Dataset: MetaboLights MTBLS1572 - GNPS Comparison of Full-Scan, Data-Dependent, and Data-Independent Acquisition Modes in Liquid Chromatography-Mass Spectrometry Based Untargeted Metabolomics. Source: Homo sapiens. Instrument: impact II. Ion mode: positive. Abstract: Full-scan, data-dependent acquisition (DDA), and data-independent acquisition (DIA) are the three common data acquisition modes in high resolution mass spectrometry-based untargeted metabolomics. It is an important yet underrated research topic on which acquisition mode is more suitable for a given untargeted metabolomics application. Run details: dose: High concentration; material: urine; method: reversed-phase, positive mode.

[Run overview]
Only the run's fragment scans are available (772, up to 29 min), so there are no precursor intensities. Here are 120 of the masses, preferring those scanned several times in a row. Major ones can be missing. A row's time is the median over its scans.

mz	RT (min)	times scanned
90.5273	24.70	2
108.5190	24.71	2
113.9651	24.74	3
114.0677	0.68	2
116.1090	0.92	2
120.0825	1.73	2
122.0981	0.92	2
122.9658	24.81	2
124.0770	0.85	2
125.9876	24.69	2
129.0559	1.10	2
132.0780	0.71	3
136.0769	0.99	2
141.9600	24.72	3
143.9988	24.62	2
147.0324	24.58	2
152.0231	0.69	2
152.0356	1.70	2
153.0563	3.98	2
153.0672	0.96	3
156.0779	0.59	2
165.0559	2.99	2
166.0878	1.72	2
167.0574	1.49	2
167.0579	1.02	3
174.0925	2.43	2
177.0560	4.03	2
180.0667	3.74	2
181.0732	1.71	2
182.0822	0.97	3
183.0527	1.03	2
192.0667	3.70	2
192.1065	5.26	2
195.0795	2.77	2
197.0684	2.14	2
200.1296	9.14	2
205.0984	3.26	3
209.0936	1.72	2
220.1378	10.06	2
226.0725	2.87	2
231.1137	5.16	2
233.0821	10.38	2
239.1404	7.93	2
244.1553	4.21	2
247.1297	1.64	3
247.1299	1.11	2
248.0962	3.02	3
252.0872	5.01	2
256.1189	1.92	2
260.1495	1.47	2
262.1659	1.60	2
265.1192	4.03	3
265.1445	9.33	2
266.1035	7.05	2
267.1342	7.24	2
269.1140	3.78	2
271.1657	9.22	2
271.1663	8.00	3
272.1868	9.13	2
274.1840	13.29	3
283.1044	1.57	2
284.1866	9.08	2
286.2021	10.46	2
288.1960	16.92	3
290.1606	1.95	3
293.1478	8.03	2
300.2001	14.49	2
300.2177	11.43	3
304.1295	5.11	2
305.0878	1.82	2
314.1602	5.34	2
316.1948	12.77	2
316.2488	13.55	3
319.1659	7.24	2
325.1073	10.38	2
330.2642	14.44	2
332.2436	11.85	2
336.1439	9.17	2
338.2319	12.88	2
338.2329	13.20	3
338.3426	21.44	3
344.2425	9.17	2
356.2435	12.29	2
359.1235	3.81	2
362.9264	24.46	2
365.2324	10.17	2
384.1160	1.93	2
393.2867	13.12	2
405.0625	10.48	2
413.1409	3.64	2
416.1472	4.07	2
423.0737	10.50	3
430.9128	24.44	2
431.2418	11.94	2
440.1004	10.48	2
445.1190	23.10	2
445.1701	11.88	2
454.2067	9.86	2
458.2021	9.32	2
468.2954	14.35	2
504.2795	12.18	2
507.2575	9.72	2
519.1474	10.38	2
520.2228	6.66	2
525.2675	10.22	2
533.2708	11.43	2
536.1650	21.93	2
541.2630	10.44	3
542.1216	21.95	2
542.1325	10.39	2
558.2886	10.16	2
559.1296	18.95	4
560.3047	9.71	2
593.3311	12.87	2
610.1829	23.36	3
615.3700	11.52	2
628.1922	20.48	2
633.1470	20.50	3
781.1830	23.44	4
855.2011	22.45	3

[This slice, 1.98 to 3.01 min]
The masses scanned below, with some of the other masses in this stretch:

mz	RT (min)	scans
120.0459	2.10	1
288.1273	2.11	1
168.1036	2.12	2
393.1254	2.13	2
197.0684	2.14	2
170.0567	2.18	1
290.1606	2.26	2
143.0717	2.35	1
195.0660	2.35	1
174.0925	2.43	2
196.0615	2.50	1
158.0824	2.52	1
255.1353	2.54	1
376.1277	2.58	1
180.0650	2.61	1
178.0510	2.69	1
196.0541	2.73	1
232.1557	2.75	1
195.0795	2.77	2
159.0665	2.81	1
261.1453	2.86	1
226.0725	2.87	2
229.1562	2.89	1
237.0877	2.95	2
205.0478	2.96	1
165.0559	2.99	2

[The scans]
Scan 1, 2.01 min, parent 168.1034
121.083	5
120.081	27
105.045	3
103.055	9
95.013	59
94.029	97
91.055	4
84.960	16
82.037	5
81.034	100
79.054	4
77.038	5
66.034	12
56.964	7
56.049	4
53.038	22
Best ion formula, uncertain: C9H14NO2+. (p = 0.60).
Peak formulas, by exact mass:
120.081: C8H10N+ loss of CH4O2
103.055: C8H7+
95.013: C5H3O2+ loss of C4H11N
94.029: C5H4NO+ loss of C4H10O
81.034: C5H5O+ loss of C4H9NO
77.038: C6H5+ loss of C3H9NO2
66.034: C4H4N+ loss of C5H10O2
53.038: C4H5+ loss of C5H9NO2

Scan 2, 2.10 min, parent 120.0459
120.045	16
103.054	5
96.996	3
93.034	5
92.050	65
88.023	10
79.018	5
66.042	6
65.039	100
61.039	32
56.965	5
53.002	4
[M+H-H2O]+ of C7H7NO2; probably 2-Aminobenzoic acid, Nc1ccccc1C(=O)O or a near isomer. (p = 0.72).
Peak formulas, by exact mass:
120.045: C7H6NO+ (precursor)
93.034: C6H5O+ loss of HCN
92.050: C6H6N+ loss of CO
79.018: C5H3O+ loss of C2H3N
65.039: C5H5+ loss of C2HNO
53.002: C3HO+ loss of C4H5N
Possible structures for C7H7NO2 [M+H-H2O]+ (probability):
2-Aminobenzoic acid, Nc1ccccc1C(=O)O 0.23
none of these 0.77

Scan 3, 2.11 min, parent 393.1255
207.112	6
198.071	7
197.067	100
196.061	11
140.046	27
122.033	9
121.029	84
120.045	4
Best ion formula, uncertain: C14H17N8O6+. This ion alone may not settle the call. (p = 0.67).
Peak formulas, by exact mass:
197.067: C7H9N4O3+ loss of C7H8N4O3
140.046: C5H6N3O2+
121.029: C7H5O2+

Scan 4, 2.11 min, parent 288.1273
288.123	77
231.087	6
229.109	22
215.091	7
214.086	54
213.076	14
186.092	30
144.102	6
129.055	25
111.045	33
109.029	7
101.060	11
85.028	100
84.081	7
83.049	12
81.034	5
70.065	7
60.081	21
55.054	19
Candidate ion formulas, none certain: C16H18NO4+ 0.26. By mass alone: 84.081 C5H10N+, 70.065 C4H8N+, 60.081 C3H10N+, 55.054 C4H7+.

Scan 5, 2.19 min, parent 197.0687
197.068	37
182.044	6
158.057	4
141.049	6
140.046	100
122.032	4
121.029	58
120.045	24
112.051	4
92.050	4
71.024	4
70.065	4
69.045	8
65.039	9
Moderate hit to 1,7-dimethyluric acid, Cn1c(=O)[nH]c2[nH]c(=O)n(C)c2c1=O; C7H8N4O3 as [M+H]+. The formula is firmer than the structure.
Peak formulas, by exact mass:
197.068: C7H9N4O3+ (precursor)
158.057: C5H8N3O3+ loss of C2HN
140.046: C5H6N3O2+ loss of C2H3NO
112.051: C4H6N3O+ loss of C3H3NO2
71.024: C2H3N2O+ loss of C5H6N2O2
69.045: C3H5N2+ loss of C4H4N2O3

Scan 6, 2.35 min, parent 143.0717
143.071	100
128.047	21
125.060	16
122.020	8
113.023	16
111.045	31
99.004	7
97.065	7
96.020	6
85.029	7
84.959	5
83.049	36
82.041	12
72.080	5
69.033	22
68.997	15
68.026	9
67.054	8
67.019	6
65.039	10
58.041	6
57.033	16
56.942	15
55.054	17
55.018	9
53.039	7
Ion C7H11O3+, likely [M+H]+ of C7H10O3; structure open. (p = 0.93).
Peak formulas, by exact mass:
143.071: C7H11O3+ (precursor)
125.060: C7H9O2+ loss of H2O
113.023: C5H5O3+ loss of C2H6
111.045: C6H7O2+ loss of CH4O
97.065: C6H9O+ loss of CH2O2
85.029: C4H5O2+ loss of C3H6O
83.049: C5H7O+ loss of C2H4O2
69.033: C4H5O+ loss of C3H6O2
68.997: C3HO2+ loss of C4H10O
67.054: C5H7+ loss of C2H4O3
67.019: C4H3O+ loss of C3H8O2
65.039: C5H5+ loss of C2H6O3
57.033: C3H5O+ loss of C4H6O2
55.054: C4H7+ loss of C3H4O3
55.018: C3H3O+ loss of C4H8O2
53.039: C4H5+ loss of C3H6O3
Possible structures for C7H10O3 [M+H]+ (probability):
2,3-dimethoxycyclopent-2-en-1-one, COC1=C(OC)C(=O)CC1 0.18
4-methoxy-5,5-dimethylfuran-2-one, COC1=CC(=O)OC1(C)C 0.10
3,4-dimethoxycyclopent-2-en-1-one, COC1=CC(=O)CC1OC 0.07
COC1=CC(=O)OCC1C (in silico) 0.04
3,5-dimethoxycyclopent-2-en-1-one, COC1=CC(=O)C(OC)C1 0.03
none of these 0.58

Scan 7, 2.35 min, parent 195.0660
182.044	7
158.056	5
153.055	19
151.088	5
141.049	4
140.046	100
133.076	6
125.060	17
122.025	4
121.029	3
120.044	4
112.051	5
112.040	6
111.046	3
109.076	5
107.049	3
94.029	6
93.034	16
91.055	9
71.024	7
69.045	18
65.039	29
[M+H]+ of C10H10O4; a weak lead is Vanillin acetate, COc1cc(C=O)ccc1OC(C)=O or something close to it. (p = 0.52).
Peak formulas, by exact mass:
153.055: C8H9O3+ loss of C2H2O
125.060: C7H9O2+ loss of C3H2O2
93.034: C6H5O+ loss of C4H6O3
91.055: C7H7+ loss of C3H4O4
65.039: C5H5+ loss of C5H6O4
Possible structures for C10H10O4 [M+H]+ (probability):
Vanillin acetate, COc1cc(C=O)ccc1OC(C)=O 0.19
none of these 0.81

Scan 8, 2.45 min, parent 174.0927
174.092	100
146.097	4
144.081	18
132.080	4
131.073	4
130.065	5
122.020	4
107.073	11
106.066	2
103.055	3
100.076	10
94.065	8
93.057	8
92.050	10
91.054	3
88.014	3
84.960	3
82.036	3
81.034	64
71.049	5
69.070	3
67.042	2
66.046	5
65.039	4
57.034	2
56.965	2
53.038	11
The ion is C11H12NO+. (p = 0.99).
Peak formulas, by exact mass:
174.092: C11H12NO+ (precursor)
146.097: C10H12N+ loss of CO
144.081: C10H10N+ loss of CH2O
132.080: C9H10N+ loss of C2H2O
130.065: C9H8N+ loss of C2H4O
103.055: C8H7+ loss of C3H5NO
94.065: C6H8N+ loss of C5H4O
92.050: C6H6N+ loss of C5H6O
91.054: C7H7+ loss of C4H5NO
81.034: C5H5O+ loss of C6H7N
71.049: C4H7O+ loss of C7H5N
69.070: C5H9+ loss of C6H3NO
65.039: C5H5+ loss of C6H7NO
53.038: C4H5+ loss of C7H7NO

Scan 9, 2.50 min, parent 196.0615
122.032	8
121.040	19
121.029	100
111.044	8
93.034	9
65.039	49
The ion is C9H10NO4+. (p = 1.00).
Peak formulas, by exact mass:
121.029: C7H5O2+ loss of C2H5NO2
111.044: C6H7O2+ loss of C3H3NO2
93.034: C6H5O+ loss of C3H5NO3
65.039: C5H5+ loss of C4H5NO4

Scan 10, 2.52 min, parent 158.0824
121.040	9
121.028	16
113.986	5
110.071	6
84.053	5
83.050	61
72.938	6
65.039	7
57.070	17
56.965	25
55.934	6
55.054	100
The ion is C7H12NO3+. (p = 0.98).
Peak formulas, by exact mass:
83.050: C5H7O+ loss of C2H5NO2
65.039: C5H5+ loss of C2H7NO3
57.070: C4H9+ loss of C3H3NO3
55.054: C4H7+ loss of C3H5NO3

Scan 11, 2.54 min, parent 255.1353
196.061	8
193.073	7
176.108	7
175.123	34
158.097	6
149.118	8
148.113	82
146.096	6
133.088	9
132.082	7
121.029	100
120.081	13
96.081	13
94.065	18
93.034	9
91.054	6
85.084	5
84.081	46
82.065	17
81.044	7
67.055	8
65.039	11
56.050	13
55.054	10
Best ion formula, uncertain: C12H19N2O4+. (p = 0.78).
Peak formulas, by exact mass:
196.061: C9H10NO4+ loss of C3H9N
176.108: C11H14NO+ loss of CH5NO3
175.123: C11H15N2+ loss of CH4O4
158.097: C11H12N+
148.113: C10H14N+ loss of C2H5NO4
146.096: C10H12N+ loss of C2H7NO4
132.082: C9H10N+ loss of C3H9NO4
121.029: C7H5O2+ loss of C5H14N2O2
120.081: C8H10N+ loss of C4H9NO4
96.081: C6H10N+ loss of C6H9NO4
94.065: C6H8N+ loss of C6H11NO4
93.034: C6H5O+ loss of C6H14N2O3
91.054: C7H7+ loss of C5H12N2O4
84.081: C5H10N+ loss of C7H9NO4
82.065: C5H8N+ loss of C7H11NO4
81.044: C4H5N2+ loss of C8H14O4
67.055: C5H7+ loss of C7H12N2O4
65.039: C5H5+ loss of C7H14N2O4
56.050: C3H6N+ loss of C9H13NO4
55.054: C4H7+

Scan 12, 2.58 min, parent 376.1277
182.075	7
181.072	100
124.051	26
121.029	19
No annotation.

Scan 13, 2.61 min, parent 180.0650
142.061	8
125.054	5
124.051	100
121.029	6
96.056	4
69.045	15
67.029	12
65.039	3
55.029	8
Candidate ion formulas, none certain: C9H10NO3+ 0.68. The first would be C9H9NO3 as [M+H]+.

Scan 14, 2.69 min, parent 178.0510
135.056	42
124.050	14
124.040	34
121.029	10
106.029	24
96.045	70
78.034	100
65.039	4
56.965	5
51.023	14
Ion C9H8NO3+, likely [M+H]+ of C9H7NO3; structure open. (p = 0.80).
Peak formulas, by exact mass:
124.040: C6H6NO2+ loss of C3H2O
121.029: C7H5O2+ loss of C2H3NO
106.029: C6H4NO+ loss of C3H4O2
96.045: C5H6NO+ loss of C4H2O2
78.034: C5H4N+ loss of C4H4O3
51.023: C4H3+ loss of C5H5NO3

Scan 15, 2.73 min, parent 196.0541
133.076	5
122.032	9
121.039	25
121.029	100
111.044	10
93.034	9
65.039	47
Formula only (level 4): C8H9N3OS, [M+H]+.
Peak formulas, by exact mass:
133.076: C8H9N2+ loss of HNOS
121.039: C6H5N2O+ loss of C2H5NS
93.034: C6H5O+ loss of C2H5N3S
65.039: C5H5+ loss of C3H5N3OS

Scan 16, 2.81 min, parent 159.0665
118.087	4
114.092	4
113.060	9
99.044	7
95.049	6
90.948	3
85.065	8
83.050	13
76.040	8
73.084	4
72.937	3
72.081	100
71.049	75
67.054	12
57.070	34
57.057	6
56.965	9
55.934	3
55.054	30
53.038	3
Ion C7H11O4+, likely [M+H]+ of C7H10O4; structure open. (p = 0.76).
Peak formulas, by exact mass:
113.060: C6H9O2+ loss of CH2O2
99.044: C5H7O2+ loss of C2H4O2
95.049: C6H7O+ loss of CH2O2 + H2O
85.065: C5H9O+ loss of C2H2O3
83.050: C5H7O+ loss of C2H4O3
71.049: C4H7O+ loss of C3H4O3
67.054: C5H7+ loss of C2H4O4
57.070: C4H9+ loss of C3H2O4
55.054: C4H7+ loss of C3H4O4

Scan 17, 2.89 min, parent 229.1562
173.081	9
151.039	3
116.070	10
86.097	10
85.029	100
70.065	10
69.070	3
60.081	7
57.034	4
Best ion formula, uncertain: C11H21N2O3+. This spectrum alone may not be enough to confirm it. (p = 0.63).
Peak formulas, by exact mass:
116.070: C5H10NO2+ loss of C6H11NO
86.097: C5H12N+ loss of C6H9NO3
85.029: C4H5O2+ loss of C7H16N2O
70.065: C4H8N+ loss of C7H13NO3
60.081: C3H10N+ loss of C8H11NO3
57.034: C3H5O+ loss of C8H16N2O2

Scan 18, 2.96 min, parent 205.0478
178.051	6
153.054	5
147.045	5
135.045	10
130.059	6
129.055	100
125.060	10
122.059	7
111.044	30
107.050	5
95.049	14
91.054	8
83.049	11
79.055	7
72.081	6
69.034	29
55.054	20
Best ion formula, uncertain: C9H10NaO4+. (p = 0.56).
Peak formulas, by exact mass:
147.045: C9H7O2+
135.045: C8H7O2+ loss of CH3NaO2
129.055: C6H9O3+ loss of C3HNaO
125.060: C7H9O2+ loss of C2HNaO2
111.044: C6H7O2+ loss of C3H3NaO2
107.050: C7H7O+ loss of C2H3NaO3
95.049: C6H7O+ loss of C3H3NaO3
91.054: C7H7+ loss of C2H3NaO4
83.049: C5H7O+ loss of C4H3NaO3
79.055: C6H7+ loss of C3H3NaO4
69.034: C4H5O+ loss of C5H5NaO3
55.054: C4H7+ loss of C5H3NaO4

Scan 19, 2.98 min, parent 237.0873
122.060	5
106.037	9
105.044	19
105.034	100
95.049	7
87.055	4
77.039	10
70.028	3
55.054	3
Ion C11H13N2O4+, likely [M+H]+ of C11H12N2O4; structure open. (p = 0.98).
Peak formulas, by exact mass:
122.060: C7H8NO+ loss of C4H5NO3
105.044: C6H5N2+ loss of C5H8O4
105.034: C7H5O+ loss of C4H8N2O3
95.049: C6H7O+ loss of C5H6N2O3
87.055: C3H7N2O+ loss of C8H6O3
77.039: C6H5+ loss of C5H8N2O4
Possible structures for C11H12N2O4 [M+H]+ (probability):
2-Benzoylamino-succinamic acid, NC(=O)CC(NC(=O)c1ccccc1)C(=O)O 0.49
none of these 0.51

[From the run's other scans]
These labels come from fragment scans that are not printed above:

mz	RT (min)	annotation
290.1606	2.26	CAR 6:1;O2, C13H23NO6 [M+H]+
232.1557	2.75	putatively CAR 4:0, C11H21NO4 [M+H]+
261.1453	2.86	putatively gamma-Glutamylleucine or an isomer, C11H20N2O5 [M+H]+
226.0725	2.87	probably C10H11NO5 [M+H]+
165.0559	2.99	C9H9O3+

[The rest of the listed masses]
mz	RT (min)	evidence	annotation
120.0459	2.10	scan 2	likely 2-Aminobenzoic acid or an isomer, C7H7NO2 [M+H-H2O]+
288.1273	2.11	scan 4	not assigned
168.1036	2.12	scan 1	tentatively C9H14NO2+
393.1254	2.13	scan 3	tentatively C14H17N8O6+
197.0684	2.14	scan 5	tentatively 1,7-dimethyluric acid or an isomer, C7H8N4O3 [M+H]+
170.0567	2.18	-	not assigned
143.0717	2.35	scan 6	probably C7H10O3 [M+H]+
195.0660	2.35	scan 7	tentatively Vanillin acetate or an isomer, C10H10O4 [M+H]+
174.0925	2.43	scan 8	C11H12NO+
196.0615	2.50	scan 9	C9H10NO4+
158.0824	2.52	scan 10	C7H12NO3+
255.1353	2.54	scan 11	tentatively C12H19N2O4+
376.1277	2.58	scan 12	not assigned
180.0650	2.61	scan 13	not assigned
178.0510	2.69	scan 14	probably C9H7NO3 [M+H]+
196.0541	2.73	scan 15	probably C8H9N3OS [M+H]+
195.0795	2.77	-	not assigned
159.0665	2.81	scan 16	probably C7H10O4 [M+H]+
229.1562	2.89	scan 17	tentatively C11H21N2O3+
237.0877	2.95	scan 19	probably C11H12N2O4 [M+H]+
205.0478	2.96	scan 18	tentatively C9H10NaO4+